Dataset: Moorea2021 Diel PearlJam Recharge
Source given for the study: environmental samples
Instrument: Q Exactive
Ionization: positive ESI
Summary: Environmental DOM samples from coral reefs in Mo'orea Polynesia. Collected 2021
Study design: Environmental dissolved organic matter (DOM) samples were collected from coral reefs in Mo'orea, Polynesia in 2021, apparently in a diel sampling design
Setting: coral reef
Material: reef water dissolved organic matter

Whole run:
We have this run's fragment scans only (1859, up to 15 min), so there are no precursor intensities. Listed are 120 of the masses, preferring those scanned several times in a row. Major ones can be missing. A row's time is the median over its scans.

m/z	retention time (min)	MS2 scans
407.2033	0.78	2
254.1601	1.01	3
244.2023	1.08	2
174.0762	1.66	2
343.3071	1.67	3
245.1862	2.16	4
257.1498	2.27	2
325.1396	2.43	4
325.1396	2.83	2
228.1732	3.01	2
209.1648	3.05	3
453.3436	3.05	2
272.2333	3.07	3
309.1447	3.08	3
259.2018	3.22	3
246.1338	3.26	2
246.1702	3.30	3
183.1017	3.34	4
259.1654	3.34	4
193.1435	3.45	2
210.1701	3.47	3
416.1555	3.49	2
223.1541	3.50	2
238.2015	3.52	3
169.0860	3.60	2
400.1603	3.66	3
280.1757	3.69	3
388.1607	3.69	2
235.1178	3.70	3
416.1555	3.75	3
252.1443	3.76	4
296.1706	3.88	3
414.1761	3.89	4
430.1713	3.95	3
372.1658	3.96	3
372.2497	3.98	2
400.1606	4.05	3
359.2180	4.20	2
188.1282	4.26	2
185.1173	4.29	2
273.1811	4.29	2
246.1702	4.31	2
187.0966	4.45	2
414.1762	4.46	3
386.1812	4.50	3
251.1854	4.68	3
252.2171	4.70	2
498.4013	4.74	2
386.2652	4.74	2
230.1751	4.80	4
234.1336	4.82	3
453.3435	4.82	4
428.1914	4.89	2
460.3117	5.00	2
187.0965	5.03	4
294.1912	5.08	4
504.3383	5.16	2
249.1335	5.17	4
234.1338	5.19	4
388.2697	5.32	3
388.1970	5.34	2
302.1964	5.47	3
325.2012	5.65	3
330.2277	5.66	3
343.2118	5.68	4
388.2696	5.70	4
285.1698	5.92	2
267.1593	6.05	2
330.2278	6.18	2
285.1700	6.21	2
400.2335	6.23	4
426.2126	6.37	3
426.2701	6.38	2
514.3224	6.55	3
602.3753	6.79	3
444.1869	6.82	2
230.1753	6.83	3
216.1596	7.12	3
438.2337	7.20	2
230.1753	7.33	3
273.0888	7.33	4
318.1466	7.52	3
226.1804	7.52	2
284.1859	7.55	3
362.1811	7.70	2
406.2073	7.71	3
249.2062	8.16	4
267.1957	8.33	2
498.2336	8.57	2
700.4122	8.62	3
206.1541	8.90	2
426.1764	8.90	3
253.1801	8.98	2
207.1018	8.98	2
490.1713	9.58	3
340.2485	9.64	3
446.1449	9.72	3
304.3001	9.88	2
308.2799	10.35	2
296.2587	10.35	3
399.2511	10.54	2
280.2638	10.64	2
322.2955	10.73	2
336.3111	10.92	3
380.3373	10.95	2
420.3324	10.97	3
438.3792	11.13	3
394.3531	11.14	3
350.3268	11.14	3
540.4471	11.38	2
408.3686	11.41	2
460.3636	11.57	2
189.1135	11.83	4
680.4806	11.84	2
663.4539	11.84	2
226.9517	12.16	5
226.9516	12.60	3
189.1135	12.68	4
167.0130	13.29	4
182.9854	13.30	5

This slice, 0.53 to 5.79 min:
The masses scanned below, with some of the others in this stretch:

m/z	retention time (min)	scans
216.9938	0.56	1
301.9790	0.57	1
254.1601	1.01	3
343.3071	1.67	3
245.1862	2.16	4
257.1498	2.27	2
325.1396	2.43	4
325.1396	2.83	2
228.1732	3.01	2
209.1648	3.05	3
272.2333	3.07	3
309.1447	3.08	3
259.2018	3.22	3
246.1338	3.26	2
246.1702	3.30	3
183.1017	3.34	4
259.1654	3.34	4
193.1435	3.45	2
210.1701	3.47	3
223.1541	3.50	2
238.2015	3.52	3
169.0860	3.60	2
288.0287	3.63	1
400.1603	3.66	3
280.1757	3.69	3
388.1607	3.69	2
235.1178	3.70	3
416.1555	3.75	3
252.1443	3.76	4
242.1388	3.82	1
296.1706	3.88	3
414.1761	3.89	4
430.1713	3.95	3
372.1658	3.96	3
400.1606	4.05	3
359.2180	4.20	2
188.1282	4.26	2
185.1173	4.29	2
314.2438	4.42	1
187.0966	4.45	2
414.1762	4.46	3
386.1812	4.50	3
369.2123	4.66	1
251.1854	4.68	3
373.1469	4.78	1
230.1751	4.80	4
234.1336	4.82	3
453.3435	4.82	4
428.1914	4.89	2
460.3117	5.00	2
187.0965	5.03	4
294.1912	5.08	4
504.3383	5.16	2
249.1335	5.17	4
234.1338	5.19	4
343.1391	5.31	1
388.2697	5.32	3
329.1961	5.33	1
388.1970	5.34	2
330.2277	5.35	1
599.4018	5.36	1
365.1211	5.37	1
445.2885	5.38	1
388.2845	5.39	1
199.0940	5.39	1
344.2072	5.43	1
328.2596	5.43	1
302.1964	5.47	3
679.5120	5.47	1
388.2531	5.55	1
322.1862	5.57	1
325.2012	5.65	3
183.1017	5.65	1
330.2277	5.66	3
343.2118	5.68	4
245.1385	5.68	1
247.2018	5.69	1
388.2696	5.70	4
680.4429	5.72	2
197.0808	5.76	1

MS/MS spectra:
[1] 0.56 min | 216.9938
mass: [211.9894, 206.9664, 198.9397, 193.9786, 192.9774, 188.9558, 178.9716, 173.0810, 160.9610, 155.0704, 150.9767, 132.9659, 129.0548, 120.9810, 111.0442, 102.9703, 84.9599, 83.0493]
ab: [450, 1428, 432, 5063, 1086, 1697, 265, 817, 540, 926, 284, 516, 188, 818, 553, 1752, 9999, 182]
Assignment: Reads as inorganic or metal-containing ion. Estimated probability 0.80.

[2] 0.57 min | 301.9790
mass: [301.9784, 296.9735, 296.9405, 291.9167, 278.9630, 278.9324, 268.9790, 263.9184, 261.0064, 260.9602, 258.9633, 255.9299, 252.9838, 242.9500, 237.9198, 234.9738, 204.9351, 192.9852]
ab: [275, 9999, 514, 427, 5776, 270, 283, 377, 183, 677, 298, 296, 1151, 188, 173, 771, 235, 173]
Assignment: Reads as inorganic or metal-containing ion. Estimated probability 0.80.

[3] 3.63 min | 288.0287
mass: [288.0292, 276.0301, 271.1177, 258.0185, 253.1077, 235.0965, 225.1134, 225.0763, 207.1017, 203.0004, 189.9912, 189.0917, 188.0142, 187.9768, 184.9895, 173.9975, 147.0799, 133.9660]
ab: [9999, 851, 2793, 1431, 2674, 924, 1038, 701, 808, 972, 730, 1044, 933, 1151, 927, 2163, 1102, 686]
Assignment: Mass differences fit CH2O to 258.0185.

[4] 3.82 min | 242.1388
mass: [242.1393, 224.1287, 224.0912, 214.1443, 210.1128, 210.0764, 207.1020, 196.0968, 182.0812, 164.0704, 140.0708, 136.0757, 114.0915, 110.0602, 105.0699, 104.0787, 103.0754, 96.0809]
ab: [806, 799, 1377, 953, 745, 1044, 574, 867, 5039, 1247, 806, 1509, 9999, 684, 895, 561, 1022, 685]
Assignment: Best ion formula, uncertain: C12H20NO4+. A better scan would help confirm this. Estimated probability 0.76.
Assigned peaks: m/z 96.0809 C6H10N+; m/z 103.0754 C5H11O2+; m/z 105.0699 C8H9+; m/z 110.0602 C6H8NO+; m/z 114.0915 C6H12NO+; m/z 136.0757 C8H10NO+; m/z 140.0708 C7H10NO2+; m/z 164.0704 C9H10NO2+; m/z 182.0812 C9H12NO3+ loss of C3H8O; m/z 196.0968 C10H14NO3+ loss of C2H6O; m/z 207.1020 C12H15O3+ loss of H2O + NH3; m/z 210.1128 C11H16NO3+ loss of CH4O; m/z 214.1443 C11H20NO3+ loss of CO; m/z 224.1287 C12H18NO3+ loss of H2O; m/z 242.1393 C12H20NO4+ precursor

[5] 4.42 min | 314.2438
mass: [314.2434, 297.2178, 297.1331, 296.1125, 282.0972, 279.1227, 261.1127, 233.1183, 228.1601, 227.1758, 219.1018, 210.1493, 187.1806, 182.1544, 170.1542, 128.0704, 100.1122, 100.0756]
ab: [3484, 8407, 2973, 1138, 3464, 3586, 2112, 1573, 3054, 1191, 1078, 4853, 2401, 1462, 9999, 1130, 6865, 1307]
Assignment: C16H32N3O3+; most likely C16H31N3O3 as [M+H]+. No structure assigned. Estimated probability 0.90. Likely class: Fatty Acyls.
Assigned peaks: m/z 100.0756 C5H10NO+; m/z 100.1122 C6H14N+; m/z 128.0704 C6H10NO2+; m/z 170.1542 C10H20NO+; m/z 182.1544 C11H20NO+; m/z 187.1806 C10H23N2O+; m/z 210.1493 C12H20NO2+; m/z 227.1758 C12H23N2O2+ loss of C4H9NO; m/z 228.1601 C12H22NO3+ loss of C4H10N2; m/z 297.2178 C16H29N2O3+ loss of NH3; m/z 314.2434 C16H32N3O3+ precursor

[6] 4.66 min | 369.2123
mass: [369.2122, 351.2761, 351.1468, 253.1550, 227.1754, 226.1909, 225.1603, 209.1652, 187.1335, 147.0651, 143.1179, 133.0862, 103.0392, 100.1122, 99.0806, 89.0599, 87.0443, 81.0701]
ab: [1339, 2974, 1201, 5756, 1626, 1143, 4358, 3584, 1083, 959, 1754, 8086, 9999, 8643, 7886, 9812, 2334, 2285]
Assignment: C16H33O9+; most likely C16H32O9 as [M+H]+. No structure assigned. Estimated probability 0.92.
Assigned peaks: m/z 81.0701 C6H9+; m/z 87.0443 C4H7O2+; m/z 89.0599 C4H9O2+; m/z 99.0806 C6H11O+; m/z 103.0392 C4H7O3+; m/z 133.0862 C6H13O3+; m/z 147.0651 C6H11O4+; m/z 187.1335 C10H19O3+; m/z 369.2122 C16H33O9+ precursor

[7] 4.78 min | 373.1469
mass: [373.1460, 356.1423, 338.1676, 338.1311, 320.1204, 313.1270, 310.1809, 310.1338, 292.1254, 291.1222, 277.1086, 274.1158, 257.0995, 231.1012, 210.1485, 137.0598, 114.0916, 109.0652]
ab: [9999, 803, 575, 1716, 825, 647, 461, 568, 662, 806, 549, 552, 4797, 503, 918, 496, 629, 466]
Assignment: C15H26NaO9+; most likely C15H26O9 as [M+Na]+. No structure assigned. Another ion of the same compound would help confirm this. Estimated probability 0.72.
Assigned peaks: m/z 109.0652 C7H9O+; m/z 137.0598 C8H9O2+; m/z 231.1012 C14H15O3+; m/z 257.0995 C10H18NaO6+; m/z 277.1086 C15H17O5+; m/z 313.1270 C13H22NaO7+ loss of C2H4O2; m/z 373.1460 C15H26NaO9+ precursor

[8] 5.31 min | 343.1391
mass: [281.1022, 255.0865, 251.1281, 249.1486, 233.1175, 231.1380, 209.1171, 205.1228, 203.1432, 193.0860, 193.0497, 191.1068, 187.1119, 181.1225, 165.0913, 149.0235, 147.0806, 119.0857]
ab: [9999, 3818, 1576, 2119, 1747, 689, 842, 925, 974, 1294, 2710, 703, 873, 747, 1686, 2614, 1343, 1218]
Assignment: [M+H]+ of C16H22O8; a weak lead is bis[2-(2-hydroxyethoxy)ethyl] benzene-1,4-dicarboxylate, O=C(OCCOCCO)c1ccc(C(=O)OCCOCCO)cc1 or something close to it. Estimated probability 0.51. Likely class: Benzene and substituted derivatives.
Chance of each structure for C16H22O8 [M+H]+: bis[2-(2-hydroxyethoxy)ethyl] benzene-1,4-dicarboxylate, O=C(OCCOCCO)c1ccc(C(=O)OCCOCCO)cc1 (27%); bis[2-(2-hydroxyethoxy)ethyl] benzene-1,3-dicarboxylate, O=C(OCCOCCO)c1cccc(C(=O)OCCOCCO)c1 (6%); something else (67%)
Assigned peaks: m/z 119.0857 C9H11+; m/z 147.0806 C10H11O+; m/z 149.0235 C8H5O3+; m/z 165.0913 C10H13O2+; m/z 181.1225 C11H17O2+; m/z 187.1119 C13H15O+; m/z 191.1068 C12H15O2+; m/z 193.0497 C10H9O4+; m/z 193.0860 C11H13O3+; m/z 203.1432 C14H19O+; m/z 205.1228 C13H17O2+; m/z 209.1171 C12H17O3+; m/z 231.1380 C15H19O2+; m/z 233.1175 C14H17O3+; m/z 251.1281 C14H19O4+ loss of C2H4O4; m/z 255.0865 C12H15O6+ loss of C4H8O2; m/z 281.1022 C14H17O6+ loss of C2H6O2

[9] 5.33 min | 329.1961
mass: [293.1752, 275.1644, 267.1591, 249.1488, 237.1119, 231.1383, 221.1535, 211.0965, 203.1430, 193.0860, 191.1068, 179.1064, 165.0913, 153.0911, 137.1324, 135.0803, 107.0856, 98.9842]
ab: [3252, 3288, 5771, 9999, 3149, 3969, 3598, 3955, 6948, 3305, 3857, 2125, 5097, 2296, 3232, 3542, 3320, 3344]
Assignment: C17H29O6+; most likely C17H28O6 as [M+H]+. No structure assigned. Estimated probability 0.97.
Assigned peaks: m/z 107.0856 C8H11+; m/z 135.0803 C9H11O+; m/z 137.1324 C10H17+; m/z 153.0911 C9H13O2+; m/z 165.0913 C10H13O2+; m/z 179.1064 C11H15O2+; m/z 203.1430 C14H19O+; m/z 211.0965 C11H15O4+; m/z 221.1535 C14H21O2+; m/z 231.1383 C15H19O2+; m/z 249.1488 C15H21O3+; m/z 267.1591 C15H23O4+ loss of C2H6O2; m/z 275.1644 C17H23O3+ loss of 3 H2O; m/z 293.1752 C17H25O4+ loss of 2 H2O

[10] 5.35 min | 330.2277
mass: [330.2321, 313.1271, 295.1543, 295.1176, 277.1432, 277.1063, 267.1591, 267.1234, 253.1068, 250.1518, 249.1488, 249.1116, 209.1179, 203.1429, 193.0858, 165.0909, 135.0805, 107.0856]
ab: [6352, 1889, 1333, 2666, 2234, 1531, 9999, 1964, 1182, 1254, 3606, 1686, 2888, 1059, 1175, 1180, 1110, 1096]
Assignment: Low-mass fragments fit 107.0856 C8H11+.

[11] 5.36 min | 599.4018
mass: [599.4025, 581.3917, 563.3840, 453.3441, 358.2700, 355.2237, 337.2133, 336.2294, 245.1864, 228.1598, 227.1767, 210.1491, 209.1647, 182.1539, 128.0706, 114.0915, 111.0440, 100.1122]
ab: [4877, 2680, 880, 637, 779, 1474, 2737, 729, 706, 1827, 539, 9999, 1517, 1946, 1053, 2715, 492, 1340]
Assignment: [M+H]+ of C30H54N4O8; a weak lead is O=C(O)CCCCCNC(=O)CCCCCNC(=O)CCCCCNC(=O)CCCCCNC(=O)CCCCC(=O)O or something close to it. Estimated probability 0.52. Likely class: Fatty Acyls.
Chance of each structure for C30H54N4O8 [M+H]+: O=C(O)CCCCCNC(=O)CCCCCNC(=O)CCCCCNC(=O)CCCCCNC(=O)CCCCC(=O)O (13%); something else (87%)
Assigned peaks: m/z 100.1122 C6H14N+; m/z 111.0440 C6H7O2+; m/z 114.0915 C6H12NO+; m/z 128.0706 C6H10NO2+; m/z 182.1539 C11H20NO+; m/z 209.1647 C12H21N2O+; m/z 210.1491 C12H20NO2+; m/z 227.1767 C12H23N2O2+; m/z 228.1598 C12H22NO3+; m/z 245.1864 C12H25N2O3+; m/z 336.2294 C18H30N3O3+; m/z 337.2133 C18H29N2O4+; m/z 355.2237 C18H31N2O5+; m/z 358.2700 C18H36N3O4+; m/z 453.3441 C24H45N4O4+; m/z 563.3840 C30H51N4O6+ loss of 2 H2O; m/z 581.3917 C30H53N4O7+ loss of H2O; m/z 599.4025 C30H55N4O8+ precursor

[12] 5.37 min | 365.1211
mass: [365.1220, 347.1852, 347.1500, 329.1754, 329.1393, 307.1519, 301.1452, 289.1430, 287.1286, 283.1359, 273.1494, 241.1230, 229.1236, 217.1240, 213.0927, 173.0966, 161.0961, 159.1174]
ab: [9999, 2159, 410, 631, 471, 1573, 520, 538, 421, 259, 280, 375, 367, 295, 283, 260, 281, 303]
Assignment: Elutes with scan 8, and together they fit one molecule, C16H22O8, as [M+H]+ there and [M+Na]+ here. The ion is then C16H22NaO8+.

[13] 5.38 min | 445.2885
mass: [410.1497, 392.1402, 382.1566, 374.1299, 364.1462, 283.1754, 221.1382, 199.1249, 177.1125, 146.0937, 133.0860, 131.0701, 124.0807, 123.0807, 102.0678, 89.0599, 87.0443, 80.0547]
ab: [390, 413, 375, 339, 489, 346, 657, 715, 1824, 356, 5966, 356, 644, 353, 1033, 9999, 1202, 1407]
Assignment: Low-mass fragments fit 89.0599 C4H9O2+, 87.0443 C4H7O2+.

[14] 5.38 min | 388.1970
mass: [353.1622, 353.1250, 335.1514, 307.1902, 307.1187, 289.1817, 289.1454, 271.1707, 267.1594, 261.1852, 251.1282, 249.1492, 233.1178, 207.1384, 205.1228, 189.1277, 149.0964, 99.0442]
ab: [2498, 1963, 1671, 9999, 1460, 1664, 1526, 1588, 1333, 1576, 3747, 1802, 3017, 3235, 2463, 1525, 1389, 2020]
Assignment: C18H30NO8+; most likely C18H26O8 as [M+NH4]+. No structure assigned.

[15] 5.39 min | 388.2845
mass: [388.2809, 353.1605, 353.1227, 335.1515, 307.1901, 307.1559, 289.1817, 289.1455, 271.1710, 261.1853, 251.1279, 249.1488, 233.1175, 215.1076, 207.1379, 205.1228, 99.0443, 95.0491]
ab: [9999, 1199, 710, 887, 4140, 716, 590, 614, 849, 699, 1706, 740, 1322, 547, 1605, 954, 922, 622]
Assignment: Low-mass fragments fit 99.0443 C5H7O2+.

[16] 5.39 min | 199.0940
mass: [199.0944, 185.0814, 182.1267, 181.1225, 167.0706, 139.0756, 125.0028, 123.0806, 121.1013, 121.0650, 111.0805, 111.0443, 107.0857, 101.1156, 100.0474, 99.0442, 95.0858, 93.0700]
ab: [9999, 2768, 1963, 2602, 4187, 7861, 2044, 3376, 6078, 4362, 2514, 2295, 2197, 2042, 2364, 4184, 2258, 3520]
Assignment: Best ion formula, uncertain: C8H16NaO4+. Estimated probability 0.75.
Assigned peaks: m/z 93.0700 C7H9+; m/z 95.0858 C7H11+; m/z 99.0442 C5H7O2+; m/z 107.0857 C8H11+; m/z 111.0443 C6H7O2+; m/z 111.0805 C7H11O+; m/z 121.0650 C8H9O+; m/z 123.0806 C8H11O+; m/z 139.0756 C8H11O2+; m/z 199.0944 C8H16NaO4+ precursor

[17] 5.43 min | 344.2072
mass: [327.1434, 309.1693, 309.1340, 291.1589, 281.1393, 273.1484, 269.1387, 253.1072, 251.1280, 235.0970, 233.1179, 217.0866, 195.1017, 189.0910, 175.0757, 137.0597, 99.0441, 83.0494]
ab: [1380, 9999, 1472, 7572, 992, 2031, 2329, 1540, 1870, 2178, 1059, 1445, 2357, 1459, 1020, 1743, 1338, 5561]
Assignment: C17H30NO6+; most likely C17H26O6 as [M+NH4]+. No structure assigned. Estimated probability 0.90.
Assigned peaks: m/z 83.0494 C5H7O+; m/z 99.0441 C5H7O2+; m/z 137.0597 C8H9O2+; m/z 175.0757 C11H11O2+; m/z 189.0910 C12H13O2+; m/z 195.1017 C11H15O3+; m/z 233.1179 C14H17O3+; m/z 251.1280 C14H19O4+; m/z 269.1387 C14H21O5+ loss of C3H9NO; m/z 273.1484 C17H21O3+; m/z 281.1393 C15H21O5+; m/z 291.1589 C17H23O4+ loss of 2 H2O + NH3; m/z 309.1693 C17H25O5+ loss of H2O + NH3

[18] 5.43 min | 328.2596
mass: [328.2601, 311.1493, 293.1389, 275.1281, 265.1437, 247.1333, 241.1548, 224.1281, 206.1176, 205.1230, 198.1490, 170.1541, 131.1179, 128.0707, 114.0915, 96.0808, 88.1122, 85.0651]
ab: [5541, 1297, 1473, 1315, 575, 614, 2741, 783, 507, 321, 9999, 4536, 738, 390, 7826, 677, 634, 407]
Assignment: C17H34N3O3+; most likely C17H33N3O3 as [M+H]+. No structure assigned. Estimated probability 0.88.
Assigned peaks: m/z 85.0651 C5H9O+; m/z 88.1122 C5H14N+; m/z 96.0808 C6H10N+; m/z 114.0915 C6H12NO+; m/z 131.1179 C6H15N2O+; m/z 170.1541 C10H20NO+; m/z 198.1490 C11H20NO2+; m/z 241.1548 C12H21N2O3+ loss of C5H13N; m/z 328.2601 C17H34N3O3+ precursor

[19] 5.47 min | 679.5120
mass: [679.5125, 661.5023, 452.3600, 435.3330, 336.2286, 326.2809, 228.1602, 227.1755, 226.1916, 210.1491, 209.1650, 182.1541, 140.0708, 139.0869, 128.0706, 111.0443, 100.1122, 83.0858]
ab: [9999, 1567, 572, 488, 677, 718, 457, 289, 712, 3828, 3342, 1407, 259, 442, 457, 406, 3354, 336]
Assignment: [M+H]+ of C36H66N6O6; a weak lead is O=C1CCCCC(=O)NCCCCCCNC(=O)CCCCC(=O)NCCCCCCNC(=O)CCCCC(=O)NCCCCCCN1 or something close to it. Estimated probability 0.51. Likely class: Lactams.
Chance of each structure for C36H66N6O6 [M+H]+: O=C1CCCCC(=O)NCCCCCCNC(=O)CCCCC(=O)NCCCCCCNC(=O)CCCCC(=O)NCCCCCCN1 (35%); something else (65%)
Assigned peaks: m/z 83.0858 C6H11+; m/z 100.1122 C6H14N+; m/z 111.0443 C6H7O2+; m/z 128.0706 C6H10NO2+; m/z 139.0869 C7H11N2O+; m/z 140.0708 C7H10NO2+; m/z 182.1541 C11H20NO+; m/z 209.1650 C12H21N2O+; m/z 210.1491 C12H20NO2+; m/z 226.1916 C12H24N3O+; m/z 227.1755 C12H23N2O2+; m/z 228.1602 C12H22NO3+; m/z 326.2809 C18H36N3O2+; m/z 336.2286 C18H30N3O3+; m/z 435.3330 C24H43N4O3+; m/z 452.3600 C24H46N5O3+; m/z 661.5023 C36H65N6O5+ loss of H2O; m/z 679.5125 C36H67N6O6+ precursor

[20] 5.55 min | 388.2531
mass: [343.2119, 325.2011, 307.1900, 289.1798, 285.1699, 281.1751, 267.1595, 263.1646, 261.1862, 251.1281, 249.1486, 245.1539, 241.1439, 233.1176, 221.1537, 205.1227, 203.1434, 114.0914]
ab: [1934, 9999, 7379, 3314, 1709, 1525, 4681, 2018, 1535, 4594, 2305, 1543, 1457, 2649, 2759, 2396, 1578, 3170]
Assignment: C19H35N2O6+; most likely C19H34N2O6 as [M+H]+. No structure assigned. The selected precursor is its M+1 isotope peak. Estimated probability 0.84.

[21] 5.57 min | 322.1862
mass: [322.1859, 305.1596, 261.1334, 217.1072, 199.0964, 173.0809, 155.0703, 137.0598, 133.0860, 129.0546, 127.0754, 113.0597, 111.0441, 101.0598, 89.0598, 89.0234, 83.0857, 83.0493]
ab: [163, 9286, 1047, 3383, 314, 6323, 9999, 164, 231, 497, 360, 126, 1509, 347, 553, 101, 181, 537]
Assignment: Tentatively 1,4,7,10,13-pentaoxacyclononadecane-14,19-dione, O=C1CCCCC(=O)OCCOCCOCCOCCO1 (C14H24O7, [M+NH4]+). Estimated probability 0.53.
Chance of each structure for C14H24O7 [M+NH4]+: 1,4,7,10,13-pentaoxacyclononadecane-14,19-dione, O=C1CCCCC(=O)OCCOCCOCCOCCO1 (53%); something else (47%)
Assigned peaks: m/z 83.0493 C5H7O+; m/z 89.0598 C4H9O2+; m/z 111.0441 C6H7O2+; m/z 129.0546 C6H9O3+; m/z 155.0703 C8H11O3+; m/z 173.0809 C8H13O4+; m/z 217.1072 C10H17O5+; m/z 261.1334 C12H21O6+ loss of C2H7NO; m/z 305.1596 C14H25O7+ loss of NH3; m/z 322.1859 C14H28NO7+ precursor

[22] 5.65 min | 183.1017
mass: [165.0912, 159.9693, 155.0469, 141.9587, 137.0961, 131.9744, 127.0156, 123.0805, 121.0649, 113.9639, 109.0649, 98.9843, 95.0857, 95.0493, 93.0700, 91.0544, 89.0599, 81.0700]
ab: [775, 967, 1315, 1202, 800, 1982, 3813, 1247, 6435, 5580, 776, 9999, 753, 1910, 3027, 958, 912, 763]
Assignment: C10H15O3+; most likely C10H14O3 as [M+H]+. No structure assigned. Some main peaks are unassigned, so the spectrum may be mixed.

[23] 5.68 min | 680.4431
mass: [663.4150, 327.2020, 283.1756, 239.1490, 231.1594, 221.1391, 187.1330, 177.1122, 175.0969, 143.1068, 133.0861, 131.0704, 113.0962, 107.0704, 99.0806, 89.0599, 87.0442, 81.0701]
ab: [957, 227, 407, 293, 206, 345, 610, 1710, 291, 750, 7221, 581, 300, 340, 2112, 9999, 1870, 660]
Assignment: [M+NH4]+ of C30H62O15; a weak lead is OCCOCCOCCOCCOCCOCCOCCCCOCCOCCOCCOCCOCCOCCOCCO or something close to it. Estimated probability 0.52.
Assigned peaks: m/z 81.0701 C6H9+; m/z 87.0442 C4H7O2+; m/z 89.0599 C4H9O2+; m/z 99.0806 C6H11O+; m/z 131.0704 C6H11O3+; m/z 133.0861 C6H13O3+; m/z 143.1068 C8H15O2+; m/z 177.1122 C8H17O4+; m/z 187.1330 C10H19O3+; m/z 283.1756 C12H27O7+; m/z 663.4150 C30H63O15+ loss of NH3

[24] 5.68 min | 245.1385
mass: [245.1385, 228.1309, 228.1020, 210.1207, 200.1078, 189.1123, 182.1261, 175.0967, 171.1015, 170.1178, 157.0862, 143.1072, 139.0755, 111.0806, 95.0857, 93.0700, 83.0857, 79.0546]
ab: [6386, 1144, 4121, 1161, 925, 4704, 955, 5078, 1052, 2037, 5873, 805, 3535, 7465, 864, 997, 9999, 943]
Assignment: C12H21O5+; most likely C12H20O5 as [M+H]+. No structure assigned. Estimated probability 0.83.
Assigned peaks: m/z 79.0546 C6H7+; m/z 83.0857 C6H11+; m/z 93.0700 C7H9+; m/z 95.0857 C7H11+; m/z 111.0806 C7H11O+; m/z 139.0755 C8H11O2+; m/z 143.1072 C8H15O2+; m/z 157.0862 C8H13O3+ loss of C4H8O2; m/z 171.1015 C9H15O3+ loss of C3H6O2; m/z 175.0967 C8H15O4+ loss of C4H6O; m/z 189.1123 C9H17O4+ loss of C3H4O; m/z 245.1385 C12H21O5+ precursor

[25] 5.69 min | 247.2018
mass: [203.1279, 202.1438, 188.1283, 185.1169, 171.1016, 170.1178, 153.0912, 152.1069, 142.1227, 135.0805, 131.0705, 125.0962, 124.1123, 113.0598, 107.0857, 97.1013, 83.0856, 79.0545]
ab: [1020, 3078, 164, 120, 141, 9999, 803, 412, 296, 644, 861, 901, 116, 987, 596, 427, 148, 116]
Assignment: Best ion formula, uncertain: C12H27N2O3+. Estimated probability 0.63.
Assigned peaks: m/z 97.1013 C7H13+; m/z 107.0857 C8H11+; m/z 113.0598 C6H9O2+; m/z 125.0962 C8H13O+; m/z 131.0705 C6H11O3+; m/z 135.0805 C9H11O+; m/z 152.1069 C9H14NO+; m/z 170.1178 C9H16NO2+; m/z 202.1438 C10H20NO3+ loss of C2H7N

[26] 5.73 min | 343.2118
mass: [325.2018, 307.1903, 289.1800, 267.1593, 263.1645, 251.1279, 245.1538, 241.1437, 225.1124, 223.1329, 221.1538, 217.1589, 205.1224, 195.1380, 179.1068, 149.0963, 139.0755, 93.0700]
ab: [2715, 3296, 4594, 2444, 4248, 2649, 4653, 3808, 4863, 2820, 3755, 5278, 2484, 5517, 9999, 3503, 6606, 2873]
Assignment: The ion is C18H31O6+. Estimated probability 1.00.
Assigned peaks: m/z 93.0700 C7H9+; m/z 139.0755 C8H11O2+; m/z 149.0963 C10H13O+; m/z 179.1068 C11H15O2+; m/z 195.1380 C12H19O2+; m/z 217.1589 C15H21O+; m/z 221.1538 C14H21O2+; m/z 223.1329 C13H19O3+; m/z 225.1124 C12H17O4+; m/z 241.1437 C13H21O4+; m/z 245.1538 C16H21O2+; m/z 263.1645 C16H23O3+; m/z 267.1593 C15H23O4+ loss of C3H8O2; m/z 289.1800 C18H25O3+ loss of 3 H2O; m/z 307.1903 C18H27O4+ loss of 2 H2O; m/z 325.2018 C18H29O5+ loss of H2O

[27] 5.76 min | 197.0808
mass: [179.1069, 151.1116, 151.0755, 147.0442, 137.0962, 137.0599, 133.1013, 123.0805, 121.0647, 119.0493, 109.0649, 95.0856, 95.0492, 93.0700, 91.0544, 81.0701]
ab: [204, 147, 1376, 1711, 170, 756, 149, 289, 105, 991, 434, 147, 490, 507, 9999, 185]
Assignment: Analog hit: 4-Hydroxyphenyllactic acid | CC(O)(C(=O)O)c1ccc(O)cc1 | [M+H]+ | delta +14.0157 | +CH2. Formula C10H12O4, [M+H]+. The formula is firmer than the structure.
Assigned peaks: m/z 81.0701 C6H9+; m/z 91.0544 C7H7+; m/z 95.0492 C6H7O+; m/z 95.0856 C7H11+; m/z 109.0649 C7H9O+ loss of C3H4O3; m/z 119.0493 C8H7O+ loss of C2H6O3; m/z 121.0647 C8H9O+ loss of C2H4O3; m/z 137.0599 C8H9O2+ loss of C2H4O2; m/z 147.0442 C9H7O2+; m/z 151.0755 C9H11O2+ loss of CH2O2

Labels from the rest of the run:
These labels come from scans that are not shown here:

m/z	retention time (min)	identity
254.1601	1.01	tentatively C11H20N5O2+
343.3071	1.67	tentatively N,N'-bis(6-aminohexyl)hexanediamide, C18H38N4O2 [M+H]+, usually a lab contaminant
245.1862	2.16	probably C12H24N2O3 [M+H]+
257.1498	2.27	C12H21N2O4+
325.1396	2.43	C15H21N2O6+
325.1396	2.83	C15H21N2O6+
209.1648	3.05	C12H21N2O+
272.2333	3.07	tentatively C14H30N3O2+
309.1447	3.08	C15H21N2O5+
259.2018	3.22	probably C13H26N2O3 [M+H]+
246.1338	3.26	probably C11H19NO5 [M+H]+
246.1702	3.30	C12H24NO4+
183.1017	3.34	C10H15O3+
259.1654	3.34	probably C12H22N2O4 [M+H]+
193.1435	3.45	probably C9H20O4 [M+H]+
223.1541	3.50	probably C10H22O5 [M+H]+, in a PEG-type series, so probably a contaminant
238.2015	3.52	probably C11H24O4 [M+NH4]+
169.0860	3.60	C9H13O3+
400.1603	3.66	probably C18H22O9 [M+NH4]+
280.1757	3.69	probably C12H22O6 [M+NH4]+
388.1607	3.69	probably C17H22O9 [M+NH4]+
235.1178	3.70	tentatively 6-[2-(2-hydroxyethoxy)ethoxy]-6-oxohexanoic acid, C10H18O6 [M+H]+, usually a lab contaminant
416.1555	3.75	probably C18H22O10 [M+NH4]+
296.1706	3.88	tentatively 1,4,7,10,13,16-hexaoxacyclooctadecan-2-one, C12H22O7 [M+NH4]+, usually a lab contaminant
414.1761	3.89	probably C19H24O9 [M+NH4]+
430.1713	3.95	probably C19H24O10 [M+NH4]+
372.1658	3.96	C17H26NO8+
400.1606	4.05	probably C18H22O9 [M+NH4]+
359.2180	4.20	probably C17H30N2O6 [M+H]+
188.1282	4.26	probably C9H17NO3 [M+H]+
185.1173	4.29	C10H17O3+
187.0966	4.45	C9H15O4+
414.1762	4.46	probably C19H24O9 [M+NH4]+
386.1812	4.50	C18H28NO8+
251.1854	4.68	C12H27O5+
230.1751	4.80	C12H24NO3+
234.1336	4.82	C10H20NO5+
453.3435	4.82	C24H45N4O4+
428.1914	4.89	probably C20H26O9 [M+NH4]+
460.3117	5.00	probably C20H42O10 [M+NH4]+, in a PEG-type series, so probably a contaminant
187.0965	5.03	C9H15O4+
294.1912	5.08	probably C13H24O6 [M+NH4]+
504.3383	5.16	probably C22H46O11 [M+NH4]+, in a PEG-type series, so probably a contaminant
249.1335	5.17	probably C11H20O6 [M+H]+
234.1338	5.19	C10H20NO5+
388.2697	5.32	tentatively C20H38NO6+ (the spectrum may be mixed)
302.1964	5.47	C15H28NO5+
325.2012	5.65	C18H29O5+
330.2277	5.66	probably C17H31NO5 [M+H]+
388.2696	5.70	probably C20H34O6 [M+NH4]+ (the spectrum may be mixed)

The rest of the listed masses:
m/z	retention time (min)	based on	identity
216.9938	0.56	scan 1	probably an inorganic or metal-containing ion
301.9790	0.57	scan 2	probably an inorganic or metal-containing ion
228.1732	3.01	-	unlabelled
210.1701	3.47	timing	probably [M+NH4]+ of the molecule that gives 193.1435 (C9H20O4)
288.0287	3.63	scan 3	unlabelled
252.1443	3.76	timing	probably [M+NH4]+ of the molecule that gives 235.1178 (C10H18O6), usually a lab contaminant
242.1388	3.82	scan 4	tentatively C12H20NO4+
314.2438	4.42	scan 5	probably C16H31N3O3 [M+H]+
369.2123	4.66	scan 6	probably C16H32O9 [M+H]+
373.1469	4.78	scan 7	probably C15H26O9 [M+Na]+
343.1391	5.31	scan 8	tentatively bis[2-(2-hydroxyethoxy)ethyl] benzene-1,4-dicarboxylate or an isomer, C16H22O8 [M+H]+, usually a lab contaminant
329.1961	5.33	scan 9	probably C17H28O6 [M+H]+
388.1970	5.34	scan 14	probably C18H26O8 [M+NH4]+
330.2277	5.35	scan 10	unlabelled
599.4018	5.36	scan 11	tentatively O=C(O)CCCCCNC(=O)CCCCCNC(=O)CCCCCNC(=O)CCCCCNC(=O)CCCCC(=O)O or an isomer, C30H54N4O8 [M+H]+, usually a lab contaminant
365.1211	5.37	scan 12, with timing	probably [M+Na]+ of the molecule that gives 343.1391 (C16H22O8), usually a lab contaminant
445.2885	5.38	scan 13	unlabelled
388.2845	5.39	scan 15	unlabelled
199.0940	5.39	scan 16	tentatively C8H16NaO4+
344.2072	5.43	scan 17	probably C17H26O6 [M+NH4]+
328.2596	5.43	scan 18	probably C17H33N3O3 [M+H]+
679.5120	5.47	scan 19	tentatively O=C1CCCCC(=O)NCCCCCCNC(=O)CCCCC(=O)NCCCCCCNC(=O)CCCCC(=O)NCCCCCCN1 or an isomer, C36H66N6O6 [M+H]+, usually a lab contaminant
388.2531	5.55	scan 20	perhaps an isotope peak of C19H35N2O6+
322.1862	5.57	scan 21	tentatively 1,4,7,10,13-pentaoxacyclononadecane-14,19-dione, C14H24O7 [M+NH4]+, usually a lab contaminant
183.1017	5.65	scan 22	probably C10H14O3 [M+H]+ (the spectrum may be mixed)
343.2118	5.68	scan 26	C18H31O6+
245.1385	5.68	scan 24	probably C12H20O5 [M+H]+
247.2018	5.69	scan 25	tentatively C12H27N2O3+
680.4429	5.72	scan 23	tentatively OCCOCCOCCOCCOCCOCCOCCCCOCCOCCOCCOCCOCCOCCOCCO or an isomer, C30H62O15 [M+NH4]+, usually a lab contaminant
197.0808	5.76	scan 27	probably C10H12O4 [M+H]+

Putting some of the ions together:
- At 3.45 min, 2 masses probably come from one molecule, C9H20O4: 193.1435 [M+H]+ and 210.1701 [M+NH4]+.
- At 3.70 min, 2 masses probably come from one molecule, tentatively 6-[2-(2-hydroxyethoxy)ethoxy]-6-oxohexanoic acid (C10H18O6), usually a lab contaminant: 235.1178 [M+H]+ and 252.1443 [M+NH4]+.
- At 5.31 min, 2 masses probably come from one molecule, tentatively bis[2-(2-hydroxyethoxy)ethyl] benzene-1,4-dicarboxylate or an isomer (C16H22O8), usually a lab contaminant: 343.1391 [M+H]+ and 365.1211 [M+Na]+.